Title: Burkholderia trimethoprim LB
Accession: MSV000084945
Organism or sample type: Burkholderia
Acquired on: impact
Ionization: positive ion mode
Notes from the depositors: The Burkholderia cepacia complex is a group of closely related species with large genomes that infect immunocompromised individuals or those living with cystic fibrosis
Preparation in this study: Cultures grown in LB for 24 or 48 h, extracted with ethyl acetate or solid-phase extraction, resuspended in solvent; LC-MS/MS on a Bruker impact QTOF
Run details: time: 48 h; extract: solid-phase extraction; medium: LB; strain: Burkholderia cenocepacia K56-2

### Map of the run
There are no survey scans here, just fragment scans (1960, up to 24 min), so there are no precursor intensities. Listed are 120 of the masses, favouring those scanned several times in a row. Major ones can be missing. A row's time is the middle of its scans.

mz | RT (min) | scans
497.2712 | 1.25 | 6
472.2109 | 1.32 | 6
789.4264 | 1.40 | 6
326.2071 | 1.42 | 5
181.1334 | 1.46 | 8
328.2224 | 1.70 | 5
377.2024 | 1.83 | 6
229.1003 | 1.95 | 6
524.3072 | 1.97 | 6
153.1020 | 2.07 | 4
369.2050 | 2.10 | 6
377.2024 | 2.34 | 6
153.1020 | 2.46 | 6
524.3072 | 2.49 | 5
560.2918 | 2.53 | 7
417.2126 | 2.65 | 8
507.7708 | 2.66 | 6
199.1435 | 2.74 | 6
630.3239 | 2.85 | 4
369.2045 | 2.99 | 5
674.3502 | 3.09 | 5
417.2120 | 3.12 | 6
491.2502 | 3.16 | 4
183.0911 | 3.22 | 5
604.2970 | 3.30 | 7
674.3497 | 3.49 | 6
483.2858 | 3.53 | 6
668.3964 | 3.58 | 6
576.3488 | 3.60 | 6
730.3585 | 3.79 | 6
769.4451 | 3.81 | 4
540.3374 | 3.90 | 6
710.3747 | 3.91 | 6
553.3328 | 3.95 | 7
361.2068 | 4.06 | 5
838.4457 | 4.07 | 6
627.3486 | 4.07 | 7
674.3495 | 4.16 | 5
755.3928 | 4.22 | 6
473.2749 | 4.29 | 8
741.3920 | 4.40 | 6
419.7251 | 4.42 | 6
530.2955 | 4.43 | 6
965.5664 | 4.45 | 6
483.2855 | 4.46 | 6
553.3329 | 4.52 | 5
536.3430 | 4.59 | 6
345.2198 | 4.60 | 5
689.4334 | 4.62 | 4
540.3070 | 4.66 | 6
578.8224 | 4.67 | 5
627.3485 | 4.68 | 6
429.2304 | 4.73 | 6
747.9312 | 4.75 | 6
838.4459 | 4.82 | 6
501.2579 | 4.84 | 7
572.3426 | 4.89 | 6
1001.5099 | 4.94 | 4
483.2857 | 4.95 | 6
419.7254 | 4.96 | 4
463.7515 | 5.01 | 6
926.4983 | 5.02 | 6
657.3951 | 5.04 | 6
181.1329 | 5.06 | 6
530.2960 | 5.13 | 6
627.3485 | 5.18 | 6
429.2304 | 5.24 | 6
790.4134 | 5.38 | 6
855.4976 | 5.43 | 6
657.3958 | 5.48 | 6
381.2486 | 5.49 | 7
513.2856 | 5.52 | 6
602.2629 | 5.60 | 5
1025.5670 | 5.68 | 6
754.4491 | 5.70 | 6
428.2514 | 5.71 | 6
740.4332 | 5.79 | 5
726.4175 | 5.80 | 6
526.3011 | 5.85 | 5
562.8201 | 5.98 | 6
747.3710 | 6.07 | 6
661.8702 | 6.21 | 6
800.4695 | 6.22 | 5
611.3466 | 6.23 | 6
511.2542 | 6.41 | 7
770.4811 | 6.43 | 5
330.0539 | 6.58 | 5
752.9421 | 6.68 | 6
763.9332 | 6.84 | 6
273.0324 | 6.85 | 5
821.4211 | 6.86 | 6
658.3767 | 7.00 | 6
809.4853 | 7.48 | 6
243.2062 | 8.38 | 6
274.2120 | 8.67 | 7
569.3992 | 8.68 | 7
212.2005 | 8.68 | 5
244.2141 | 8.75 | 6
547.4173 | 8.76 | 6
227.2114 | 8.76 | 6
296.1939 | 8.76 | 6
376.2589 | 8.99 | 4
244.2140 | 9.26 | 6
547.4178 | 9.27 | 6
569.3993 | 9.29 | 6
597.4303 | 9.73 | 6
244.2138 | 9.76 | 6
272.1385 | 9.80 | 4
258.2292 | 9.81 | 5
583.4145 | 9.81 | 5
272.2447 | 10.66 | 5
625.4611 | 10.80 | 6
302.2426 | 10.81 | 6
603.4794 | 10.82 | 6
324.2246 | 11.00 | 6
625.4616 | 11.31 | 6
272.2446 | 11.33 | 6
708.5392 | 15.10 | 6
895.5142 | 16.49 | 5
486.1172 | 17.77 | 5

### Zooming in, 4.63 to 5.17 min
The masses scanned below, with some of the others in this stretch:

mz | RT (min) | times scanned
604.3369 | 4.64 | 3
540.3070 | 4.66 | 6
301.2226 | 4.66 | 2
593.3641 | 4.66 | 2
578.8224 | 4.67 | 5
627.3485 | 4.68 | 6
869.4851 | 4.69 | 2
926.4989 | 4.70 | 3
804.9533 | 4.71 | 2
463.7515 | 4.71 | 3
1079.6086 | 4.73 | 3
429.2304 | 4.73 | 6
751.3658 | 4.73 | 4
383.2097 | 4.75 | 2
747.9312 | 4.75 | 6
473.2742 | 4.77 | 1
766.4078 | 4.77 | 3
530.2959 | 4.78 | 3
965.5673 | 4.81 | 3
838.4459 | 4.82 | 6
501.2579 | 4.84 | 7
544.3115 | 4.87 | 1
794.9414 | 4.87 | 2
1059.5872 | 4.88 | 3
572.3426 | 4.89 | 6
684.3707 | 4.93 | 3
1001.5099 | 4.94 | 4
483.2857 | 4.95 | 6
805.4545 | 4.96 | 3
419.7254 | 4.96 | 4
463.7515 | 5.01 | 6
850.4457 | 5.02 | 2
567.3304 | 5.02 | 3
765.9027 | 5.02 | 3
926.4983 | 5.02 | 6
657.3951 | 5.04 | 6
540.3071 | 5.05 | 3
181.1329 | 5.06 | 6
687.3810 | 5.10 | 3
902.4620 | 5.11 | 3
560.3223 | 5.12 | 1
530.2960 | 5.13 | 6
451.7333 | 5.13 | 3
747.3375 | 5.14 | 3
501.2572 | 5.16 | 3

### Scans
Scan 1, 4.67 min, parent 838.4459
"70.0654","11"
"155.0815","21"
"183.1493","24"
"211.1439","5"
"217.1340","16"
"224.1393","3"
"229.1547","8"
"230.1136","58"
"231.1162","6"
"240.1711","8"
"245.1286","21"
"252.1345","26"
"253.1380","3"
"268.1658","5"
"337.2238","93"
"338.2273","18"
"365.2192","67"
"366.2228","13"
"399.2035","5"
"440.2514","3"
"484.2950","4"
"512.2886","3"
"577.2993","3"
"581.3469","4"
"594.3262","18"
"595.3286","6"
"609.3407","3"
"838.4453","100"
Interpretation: Ion C41H60N9O10+, likely [M+H]+ of C41H59N9O10; structure open. Likely class: Peptidomimetics.
Candidates for C41H59N9O10 [M+H]+, with the chance of each:
CCC(C)C(NC(=O)C1CCCN1C(=O)CNC(=O)C1CCCN1C(=O)C(Cc1ccccc1)NC(=O)C1CCCN1)C(=O)N1CCCC1C(=O)NC(CC(N)=O)C(=O)O: 0.43
CC(C)CC(NC(=O)C1CCCN1C(=O)CNC(=O)C1CCCN1C(=O)C(Cc1ccccc1)NC(=O)C1CCCN1)C(=O)N1CCCC1C(=O)NC(CC(N)=O)C(=O)O (in silico): 0.03
other: 0.54

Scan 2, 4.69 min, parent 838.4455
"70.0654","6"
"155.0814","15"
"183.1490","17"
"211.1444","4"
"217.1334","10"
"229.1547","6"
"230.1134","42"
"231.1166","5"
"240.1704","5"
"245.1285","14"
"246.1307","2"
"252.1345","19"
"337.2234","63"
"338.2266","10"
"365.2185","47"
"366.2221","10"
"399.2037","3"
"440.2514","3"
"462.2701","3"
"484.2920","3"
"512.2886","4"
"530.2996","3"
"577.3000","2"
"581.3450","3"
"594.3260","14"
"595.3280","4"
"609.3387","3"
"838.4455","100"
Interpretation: Ion C41H60N9O10+, likely [M+H]+ of C41H59N9O10; structure open. Likely class: Peptidomimetics.
Candidates for C41H59N9O10 [M+H]+, with the chance of each:
CCC(C)C(NC(=O)C1CCCN1C(=O)CNC(=O)C1CCCN1C(=O)C(Cc1ccccc1)NC(=O)C1CCCN1)C(=O)N1CCCC1C(=O)NC(CC(N)=O)C(=O)O: 0.43
CC(C)CC(NC(=O)C1CCCN1C(=O)CNC(=O)C1CCCN1C(=O)C(Cc1ccccc1)NC(=O)C1CCCN1)C(=O)N1CCCC1C(=O)NC(CC(N)=O)C(=O)O (in silico): 0.03
other: 0.54

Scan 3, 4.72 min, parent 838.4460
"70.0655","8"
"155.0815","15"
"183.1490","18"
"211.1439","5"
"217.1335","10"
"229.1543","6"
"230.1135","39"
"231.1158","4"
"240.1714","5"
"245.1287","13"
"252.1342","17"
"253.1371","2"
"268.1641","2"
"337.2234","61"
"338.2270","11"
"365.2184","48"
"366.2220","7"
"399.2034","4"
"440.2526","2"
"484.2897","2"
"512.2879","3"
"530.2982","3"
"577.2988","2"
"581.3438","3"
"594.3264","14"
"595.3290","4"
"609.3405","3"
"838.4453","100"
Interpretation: Ion C41H60N9O10+, likely [M+H]+ of C41H59N9O10; structure open. Likely class: Peptidomimetics.
Candidates for C41H59N9O10 [M+H]+, with the chance of each:
CCC(C)C(NC(=O)C1CCCN1C(=O)CNC(=O)C1CCCN1C(=O)C(Cc1ccccc1)NC(=O)C1CCCN1)C(=O)N1CCCC1C(=O)NC(CC(N)=O)C(=O)O: 0.43
CC(C)CC(NC(=O)C1CCCN1C(=O)CNC(=O)C1CCCN1C(=O)C(Cc1ccccc1)NC(=O)C1CCCN1)C(=O)N1CCCC1C(=O)NC(CC(N)=O)C(=O)O (in silico): 0.03
other: 0.54

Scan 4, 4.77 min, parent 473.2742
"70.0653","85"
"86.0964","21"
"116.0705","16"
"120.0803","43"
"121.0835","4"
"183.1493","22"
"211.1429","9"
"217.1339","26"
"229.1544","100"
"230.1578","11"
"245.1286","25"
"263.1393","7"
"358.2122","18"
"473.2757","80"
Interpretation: Peaks explained: 229.1544 C11H21N2O3+, 217.1339 C13H17N2O+, 120.0803 C8H10N+, 70.0653 C4H8N+. Ion C25H37N4O5+, likely [M+H]+ of C25H36N4O5; structure open. Likely class: Polypeptides.
Candidates for C25H36N4O5 [M+H]+, with the chance of each:
CCC(C)C(NC(=O)C1CCCN1C(=O)C(Cc1ccccc1)NC(=O)C1CCCN1)C(=O)O (in silico): 0.16
CC(C)CC(NC(=O)C1CCCN1C(=O)C(Cc1ccccc1)NC(=O)C1CCCN1)C(=O)O (in silico): 0.05
other: 0.79

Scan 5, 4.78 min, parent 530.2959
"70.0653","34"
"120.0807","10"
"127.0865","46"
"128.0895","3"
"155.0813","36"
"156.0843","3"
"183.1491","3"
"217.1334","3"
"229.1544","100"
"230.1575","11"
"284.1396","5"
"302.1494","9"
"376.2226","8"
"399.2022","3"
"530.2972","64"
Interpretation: Ion C27H40N5O6+, likely [M+H]+ of C27H39N5O6; structure open. Likely class: Polypeptides.
Candidates for C27H39N5O6 [M+H]+, with the chance of each:
CCC(C)C(NC(=O)C1CCCN1C(=O)C(Cc1ccccc1)NC(=O)C1CCCN1C(=O)CN)C(=O)O: 0.49
CC(C)CC(NC(=O)C1CCCN1C(=O)C(Cc1ccccc1)NC(=O)C1CCCN1C(=O)CN)C(=O)O: 0.21
other: 0.30

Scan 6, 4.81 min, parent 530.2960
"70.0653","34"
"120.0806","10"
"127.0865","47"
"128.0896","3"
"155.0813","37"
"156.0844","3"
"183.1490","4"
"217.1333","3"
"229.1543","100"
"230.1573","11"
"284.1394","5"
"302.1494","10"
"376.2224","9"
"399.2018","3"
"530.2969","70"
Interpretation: Peaks explained: 229.1543 C11H21N2O3+, 127.0865 C6H11N2O+. Ion C27H40N5O6+, likely [M+H]+ of C27H39N5O6; structure open. Likely class: Polypeptides.
Candidates for C27H39N5O6 [M+H]+, with the chance of each:
CCC(C)C(NC(=O)C1CCCN1C(=O)C(Cc1ccccc1)NC(=O)C1CCCN1C(=O)CN)C(=O)O: 0.49
CC(C)CC(NC(=O)C1CCCN1C(=O)C(Cc1ccccc1)NC(=O)C1CCCN1C(=O)CN)C(=O)O: 0.21
other: 0.30

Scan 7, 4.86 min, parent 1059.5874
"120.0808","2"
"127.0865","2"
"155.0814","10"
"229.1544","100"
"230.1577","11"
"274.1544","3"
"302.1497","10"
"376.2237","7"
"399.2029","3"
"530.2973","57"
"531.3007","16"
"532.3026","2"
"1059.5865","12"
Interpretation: Assigned product ions: 302.1497 C16H20N3O3+, 229.1544 C11H21N2O3+. The ion is C54H79N10O12+. Likely class: Polypeptides.

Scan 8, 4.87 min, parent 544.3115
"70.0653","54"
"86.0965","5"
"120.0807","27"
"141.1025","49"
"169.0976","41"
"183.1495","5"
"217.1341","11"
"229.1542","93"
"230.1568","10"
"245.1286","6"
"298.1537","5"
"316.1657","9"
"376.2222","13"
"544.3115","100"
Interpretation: Assigned product ions: 229.1542 C11H21N2O3+, 141.1025 C7H13N2O+, 70.0653 C4H8N+. Ion C28H42N5O6+, likely [M+H]+ of C28H41N5O6; structure open. Likely class: Polypeptides.
Candidates for C28H41N5O6 [M+H]+, with the chance of each:
CC(C)CC(NC(=O)C1CCCN1C(=O)C(Cc1ccccc1)NC(=O)C1CCCN1C(=O)C(C)N)C(=O)O (in silico): 0.06
CCC(C)C(NC(=O)C1CCCN1C(=O)C(Cc1ccccc1)NC(=O)C1CCCN1C(=O)C(C)N)C(=O)O (in silico): 0.06
other: 0.88

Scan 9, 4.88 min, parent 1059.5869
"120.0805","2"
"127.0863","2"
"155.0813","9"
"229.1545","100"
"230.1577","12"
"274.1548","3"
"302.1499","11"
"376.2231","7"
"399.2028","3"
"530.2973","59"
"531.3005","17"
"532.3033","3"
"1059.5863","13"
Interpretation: Fragments: 302.1499 C16H20N3O3+, 229.1545 C11H21N2O3+, 155.0813 C7H11N2O2+. The ion is C54H79N10O12+. Likely class: Polypeptides.

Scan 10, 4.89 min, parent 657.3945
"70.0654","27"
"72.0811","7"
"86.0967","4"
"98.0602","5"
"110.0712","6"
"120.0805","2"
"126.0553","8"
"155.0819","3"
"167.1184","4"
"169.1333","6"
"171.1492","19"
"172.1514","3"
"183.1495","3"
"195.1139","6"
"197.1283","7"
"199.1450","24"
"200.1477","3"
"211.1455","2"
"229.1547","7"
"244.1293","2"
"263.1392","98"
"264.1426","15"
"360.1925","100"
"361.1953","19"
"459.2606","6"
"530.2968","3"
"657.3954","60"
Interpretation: Ion C34H53N6O7+, likely [M+H]+ of C34H52N6O7; structure open. Likely class: Polypeptides.
Candidates for C34H52N6O7 [M+H]+, with the chance of each:
CC(C)C(N)C(=O)NC(C(=O)NC(C(=O)N1CCCC1C(=O)N1CCCC1C(=O)NC(Cc1ccccc1)C(=O)O)C(C)C)C(C)C: 0.52
other: 0.48

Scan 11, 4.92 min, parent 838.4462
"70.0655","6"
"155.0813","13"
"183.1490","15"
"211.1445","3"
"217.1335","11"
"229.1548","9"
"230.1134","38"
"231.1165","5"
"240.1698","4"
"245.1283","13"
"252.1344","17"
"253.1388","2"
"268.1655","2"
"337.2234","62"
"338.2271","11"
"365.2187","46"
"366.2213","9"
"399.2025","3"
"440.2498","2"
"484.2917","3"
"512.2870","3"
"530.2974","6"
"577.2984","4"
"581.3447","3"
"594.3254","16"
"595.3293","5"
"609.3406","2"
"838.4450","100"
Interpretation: Assigned product ions: 252.1344 C12H18N3O3+, 245.1283 C14H17N2O2+, 230.1134 C9H16N3O4+, 217.1335 C13H17N2O+, 183.1490 C10H19N2O+, 155.0813 C7H11N2O2+. Ion C41H60N9O10+, likely [M+H]+ of C41H59N9O10; structure open. Likely class: Peptidomimetics.
Candidates for C41H59N9O10 [M+H]+, with the chance of each:
CCC(C)C(NC(=O)C1CCCN1C(=O)CNC(=O)C1CCCN1C(=O)C(Cc1ccccc1)NC(=O)C1CCCN1)C(=O)N1CCCC1C(=O)NC(CC(N)=O)C(=O)O: 0.43
CC(C)CC(NC(=O)C1CCCN1C(=O)CNC(=O)C1CCCN1C(=O)C(Cc1ccccc1)NC(=O)C1CCCN1)C(=O)N1CCCC1C(=O)NC(CC(N)=O)C(=O)O (in silico): 0.03
other: 0.54

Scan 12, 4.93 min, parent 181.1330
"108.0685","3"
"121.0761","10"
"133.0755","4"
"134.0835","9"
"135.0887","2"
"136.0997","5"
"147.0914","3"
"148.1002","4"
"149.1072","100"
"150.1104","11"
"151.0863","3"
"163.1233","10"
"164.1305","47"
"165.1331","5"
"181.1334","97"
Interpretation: Ion C10H17N2O+, likely [M+H]+ of C10H16N2O; structure open.
Candidates for C10H16N2O [M+H]+, with the chance of each:
1-oxido-2,5-di(propan-2-yl)pyrazin-1-ium, CC(C)c1c[n+]([O-])c(C(C)C)cn1: 0.36
other: 0.64

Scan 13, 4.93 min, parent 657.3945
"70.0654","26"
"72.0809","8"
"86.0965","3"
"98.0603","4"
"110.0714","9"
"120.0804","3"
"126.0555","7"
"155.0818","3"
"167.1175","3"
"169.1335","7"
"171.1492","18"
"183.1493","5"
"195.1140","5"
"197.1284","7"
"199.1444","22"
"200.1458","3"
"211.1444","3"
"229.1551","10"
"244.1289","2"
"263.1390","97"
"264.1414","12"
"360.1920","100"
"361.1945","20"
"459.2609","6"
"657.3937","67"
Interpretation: Peaks explained: 360.1920 C19H26N3O4+, 263.1390 C14H19N2O3+, 229.1551 C11H21N2O3+, 199.1444 C10H19N2O2+, 171.1492 C9H19N2O+, 70.0654 C4H8N+. Ion C34H53N6O7+, likely [M+H]+ of C34H52N6O7; structure open. Likely class: Polypeptides.
Candidates for C34H52N6O7 [M+H]+, with the chance of each:
CC(C)C(N)C(=O)NC(C(=O)NC(C(=O)N1CCCC1C(=O)N1CCCC1C(=O)NC(Cc1ccccc1)C(=O)O)C(C)C)C(C)C: 0.52
other: 0.48

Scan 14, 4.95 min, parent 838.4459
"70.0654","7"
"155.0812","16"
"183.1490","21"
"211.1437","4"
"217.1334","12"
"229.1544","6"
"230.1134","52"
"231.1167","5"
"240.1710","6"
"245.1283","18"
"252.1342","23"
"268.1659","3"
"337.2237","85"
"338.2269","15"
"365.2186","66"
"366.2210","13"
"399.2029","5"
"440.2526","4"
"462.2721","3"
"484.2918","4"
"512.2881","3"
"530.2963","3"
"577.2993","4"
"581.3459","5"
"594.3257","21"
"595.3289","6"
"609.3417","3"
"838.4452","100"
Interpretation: Ion C41H60N9O10+, likely [M+H]+ of C41H59N9O10; structure open. Likely class: Peptidomimetics.
Candidates for C41H59N9O10 [M+H]+, with the chance of each:
CCC(C)C(NC(=O)C1CCCN1C(=O)CNC(=O)C1CCCN1C(=O)C(Cc1ccccc1)NC(=O)C1CCCN1)C(=O)N1CCCC1C(=O)NC(CC(N)=O)C(=O)O: 0.43
CC(C)CC(NC(=O)C1CCCN1C(=O)CNC(=O)C1CCCN1C(=O)C(Cc1ccccc1)NC(=O)C1CCCN1)C(=O)N1CCCC1C(=O)NC(CC(N)=O)C(=O)O (in silico): 0.03
other: 0.54

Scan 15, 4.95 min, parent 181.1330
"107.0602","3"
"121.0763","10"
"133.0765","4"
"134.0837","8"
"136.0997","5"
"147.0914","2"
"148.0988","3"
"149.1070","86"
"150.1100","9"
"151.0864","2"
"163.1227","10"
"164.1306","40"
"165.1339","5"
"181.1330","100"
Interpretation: Ion C10H17N2O+, likely [M+H]+ of C10H16N2O; structure open.
Candidates for C10H16N2O [M+H]+, with the chance of each:
1-oxido-2,5-di(propan-2-yl)pyrazin-1-ium, CC(C)c1c[n+]([O-])c(C(C)C)cn1: 0.36
other: 0.64

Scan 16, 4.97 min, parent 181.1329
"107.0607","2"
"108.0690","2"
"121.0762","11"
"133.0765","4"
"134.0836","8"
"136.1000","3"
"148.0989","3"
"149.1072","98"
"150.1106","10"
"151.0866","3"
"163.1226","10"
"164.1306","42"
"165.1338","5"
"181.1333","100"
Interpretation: Ion C10H17N2O+, likely [M+H]+ of C10H16N2O; structure open.
Candidates for C10H16N2O [M+H]+, with the chance of each:
1-oxido-2,5-di(propan-2-yl)pyrazin-1-ium, CC(C)c1c[n+]([O-])c(C(C)C)cn1: 0.36
other: 0.64

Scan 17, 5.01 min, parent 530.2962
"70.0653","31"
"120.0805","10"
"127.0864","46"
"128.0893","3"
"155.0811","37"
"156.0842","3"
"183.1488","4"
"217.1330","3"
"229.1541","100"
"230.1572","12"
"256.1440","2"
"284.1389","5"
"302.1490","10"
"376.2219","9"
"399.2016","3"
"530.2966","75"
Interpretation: Ion C27H40N5O6+, likely [M+H]+ of C27H39N5O6; structure open. Likely class: Polypeptides.
Candidates for C27H39N5O6 [M+H]+, with the chance of each:
CCC(C)C(NC(=O)C1CCCN1C(=O)C(Cc1ccccc1)NC(=O)C1CCCN1C(=O)CN)C(=O)O: 0.49
CC(C)CC(NC(=O)C1CCCN1C(=O)C(Cc1ccccc1)NC(=O)C1CCCN1C(=O)CN)C(=O)O: 0.21
other: 0.30

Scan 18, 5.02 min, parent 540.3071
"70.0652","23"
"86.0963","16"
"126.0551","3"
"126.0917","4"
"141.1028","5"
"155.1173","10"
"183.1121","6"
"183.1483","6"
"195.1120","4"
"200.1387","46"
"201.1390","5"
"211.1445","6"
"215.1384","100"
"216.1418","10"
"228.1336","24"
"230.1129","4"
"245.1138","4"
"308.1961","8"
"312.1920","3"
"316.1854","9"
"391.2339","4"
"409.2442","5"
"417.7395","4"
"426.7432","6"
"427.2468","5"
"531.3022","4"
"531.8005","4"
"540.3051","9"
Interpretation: Fragments with one fitting formula: 141.1028 C7H13N2O+, 86.0963 C5H12N+, 70.0652 C4H8N+.

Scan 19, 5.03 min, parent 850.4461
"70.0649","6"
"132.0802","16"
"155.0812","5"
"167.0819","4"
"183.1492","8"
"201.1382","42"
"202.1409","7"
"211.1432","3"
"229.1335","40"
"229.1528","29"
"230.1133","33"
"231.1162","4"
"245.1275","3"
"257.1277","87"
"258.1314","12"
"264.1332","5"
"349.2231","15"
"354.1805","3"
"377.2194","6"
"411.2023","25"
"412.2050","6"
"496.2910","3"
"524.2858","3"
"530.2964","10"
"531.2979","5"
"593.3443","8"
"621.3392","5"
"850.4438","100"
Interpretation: Fragments with one fitting formula: 132.0802 C9H10N+, 70.0649 C4H8N+.

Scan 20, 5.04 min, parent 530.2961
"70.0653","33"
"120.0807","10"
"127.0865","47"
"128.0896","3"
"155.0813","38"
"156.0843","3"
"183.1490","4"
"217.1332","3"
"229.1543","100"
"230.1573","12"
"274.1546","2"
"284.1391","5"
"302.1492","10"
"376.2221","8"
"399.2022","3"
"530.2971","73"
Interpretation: Ion C27H40N5O6+, likely [M+H]+ of C27H39N5O6; structure open. Likely class: Polypeptides.
Candidates for C27H39N5O6 [M+H]+, with the chance of each:
CCC(C)C(NC(=O)C1CCCN1C(=O)C(Cc1ccccc1)NC(=O)C1CCCN1C(=O)CN)C(=O)O: 0.49
CC(C)CC(NC(=O)C1CCCN1C(=O)C(Cc1ccccc1)NC(=O)C1CCCN1C(=O)CN)C(=O)O: 0.21
other: 0.30

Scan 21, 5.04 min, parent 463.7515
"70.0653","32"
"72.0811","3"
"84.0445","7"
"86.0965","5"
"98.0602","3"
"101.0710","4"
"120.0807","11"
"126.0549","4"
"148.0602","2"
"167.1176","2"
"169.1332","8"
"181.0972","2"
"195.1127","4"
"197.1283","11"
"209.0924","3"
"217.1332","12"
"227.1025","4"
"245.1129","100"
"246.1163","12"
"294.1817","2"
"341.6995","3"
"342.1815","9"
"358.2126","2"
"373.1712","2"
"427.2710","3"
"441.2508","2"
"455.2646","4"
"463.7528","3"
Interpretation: Fragments with one fitting formula: 120.0807 C8H10N+, 84.0445 C4H6NO+, 70.0653 C4H8N+.

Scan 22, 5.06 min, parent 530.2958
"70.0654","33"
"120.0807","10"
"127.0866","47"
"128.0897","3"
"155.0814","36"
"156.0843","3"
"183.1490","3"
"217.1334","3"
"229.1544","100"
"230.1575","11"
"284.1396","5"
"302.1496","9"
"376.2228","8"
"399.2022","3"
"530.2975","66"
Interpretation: Fragments: 229.1544 C11H21N2O3+, 155.0814 C7H11N2O2+, 127.0866 C6H11N2O+, 70.0654 C4H8N+. Ion C27H40N5O6+, likely [M+H]+ of C27H39N5O6; structure open. Likely class: Polypeptides.
Candidates for C27H39N5O6 [M+H]+, with the chance of each:
CCC(C)C(NC(=O)C1CCCN1C(=O)C(Cc1ccccc1)NC(=O)C1CCCN1C(=O)CN)C(=O)O: 0.49
CC(C)CC(NC(=O)C1CCCN1C(=O)C(Cc1ccccc1)NC(=O)C1CCCN1C(=O)CN)C(=O)O: 0.21
other: 0.30

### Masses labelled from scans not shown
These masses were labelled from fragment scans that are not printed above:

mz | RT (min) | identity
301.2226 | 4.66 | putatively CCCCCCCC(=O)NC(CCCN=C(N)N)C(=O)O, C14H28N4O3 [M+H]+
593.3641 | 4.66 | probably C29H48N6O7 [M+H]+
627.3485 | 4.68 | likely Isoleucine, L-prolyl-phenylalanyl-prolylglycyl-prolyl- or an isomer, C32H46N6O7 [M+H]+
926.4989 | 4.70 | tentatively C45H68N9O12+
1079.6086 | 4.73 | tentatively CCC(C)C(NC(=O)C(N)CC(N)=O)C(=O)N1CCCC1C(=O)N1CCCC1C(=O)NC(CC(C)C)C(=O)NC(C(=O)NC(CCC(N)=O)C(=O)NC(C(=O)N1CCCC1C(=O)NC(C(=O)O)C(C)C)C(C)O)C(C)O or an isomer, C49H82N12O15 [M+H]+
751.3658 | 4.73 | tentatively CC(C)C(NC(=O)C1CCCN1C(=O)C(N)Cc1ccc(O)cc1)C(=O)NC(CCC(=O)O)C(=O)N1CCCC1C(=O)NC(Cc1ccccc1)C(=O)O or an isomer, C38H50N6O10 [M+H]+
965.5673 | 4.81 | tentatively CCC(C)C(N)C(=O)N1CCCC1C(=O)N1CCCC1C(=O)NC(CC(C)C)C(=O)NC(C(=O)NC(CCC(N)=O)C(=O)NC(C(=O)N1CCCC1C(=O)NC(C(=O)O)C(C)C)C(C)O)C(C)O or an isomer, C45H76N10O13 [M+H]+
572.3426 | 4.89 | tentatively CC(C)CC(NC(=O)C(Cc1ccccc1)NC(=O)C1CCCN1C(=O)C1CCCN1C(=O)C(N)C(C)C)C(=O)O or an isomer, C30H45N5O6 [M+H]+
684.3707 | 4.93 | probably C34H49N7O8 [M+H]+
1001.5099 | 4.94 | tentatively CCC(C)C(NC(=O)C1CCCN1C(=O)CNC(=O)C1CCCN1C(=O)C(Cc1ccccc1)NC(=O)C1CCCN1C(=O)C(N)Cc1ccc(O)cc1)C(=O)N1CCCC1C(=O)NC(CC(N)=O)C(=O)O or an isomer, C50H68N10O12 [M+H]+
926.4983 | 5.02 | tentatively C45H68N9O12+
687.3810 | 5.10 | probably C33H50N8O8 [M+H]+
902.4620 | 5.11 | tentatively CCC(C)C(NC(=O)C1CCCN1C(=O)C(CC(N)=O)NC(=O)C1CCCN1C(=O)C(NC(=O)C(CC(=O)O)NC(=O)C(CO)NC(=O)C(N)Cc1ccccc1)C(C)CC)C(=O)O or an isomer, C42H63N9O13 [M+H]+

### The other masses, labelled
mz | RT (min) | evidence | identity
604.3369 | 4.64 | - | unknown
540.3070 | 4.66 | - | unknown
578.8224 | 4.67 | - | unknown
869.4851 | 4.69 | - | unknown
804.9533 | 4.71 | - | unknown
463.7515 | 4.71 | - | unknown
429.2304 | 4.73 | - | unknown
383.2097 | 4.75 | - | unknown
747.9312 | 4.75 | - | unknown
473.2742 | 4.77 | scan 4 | probably C25H36N4O5 [M+H]+
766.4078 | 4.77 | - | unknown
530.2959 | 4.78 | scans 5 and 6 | probably C27H39N5O6 [M+H]+
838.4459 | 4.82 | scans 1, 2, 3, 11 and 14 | probably C41H59N9O10 [M+H]+
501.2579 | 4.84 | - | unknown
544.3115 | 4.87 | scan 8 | probably C28H41N5O6 [M+H]+
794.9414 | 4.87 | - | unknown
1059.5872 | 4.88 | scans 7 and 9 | C54H79N10O12+
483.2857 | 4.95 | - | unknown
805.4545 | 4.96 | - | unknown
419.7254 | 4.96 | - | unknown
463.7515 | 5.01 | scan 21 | unknown
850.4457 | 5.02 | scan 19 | unknown
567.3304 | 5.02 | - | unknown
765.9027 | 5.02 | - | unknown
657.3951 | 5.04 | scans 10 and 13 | probably C34H52N6O7 [M+H]+
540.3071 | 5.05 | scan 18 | unknown
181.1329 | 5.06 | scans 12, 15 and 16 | probably C10H16N2O [M+H]+
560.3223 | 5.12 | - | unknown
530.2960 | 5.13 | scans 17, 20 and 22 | probably C27H39N5O6 [M+H]+
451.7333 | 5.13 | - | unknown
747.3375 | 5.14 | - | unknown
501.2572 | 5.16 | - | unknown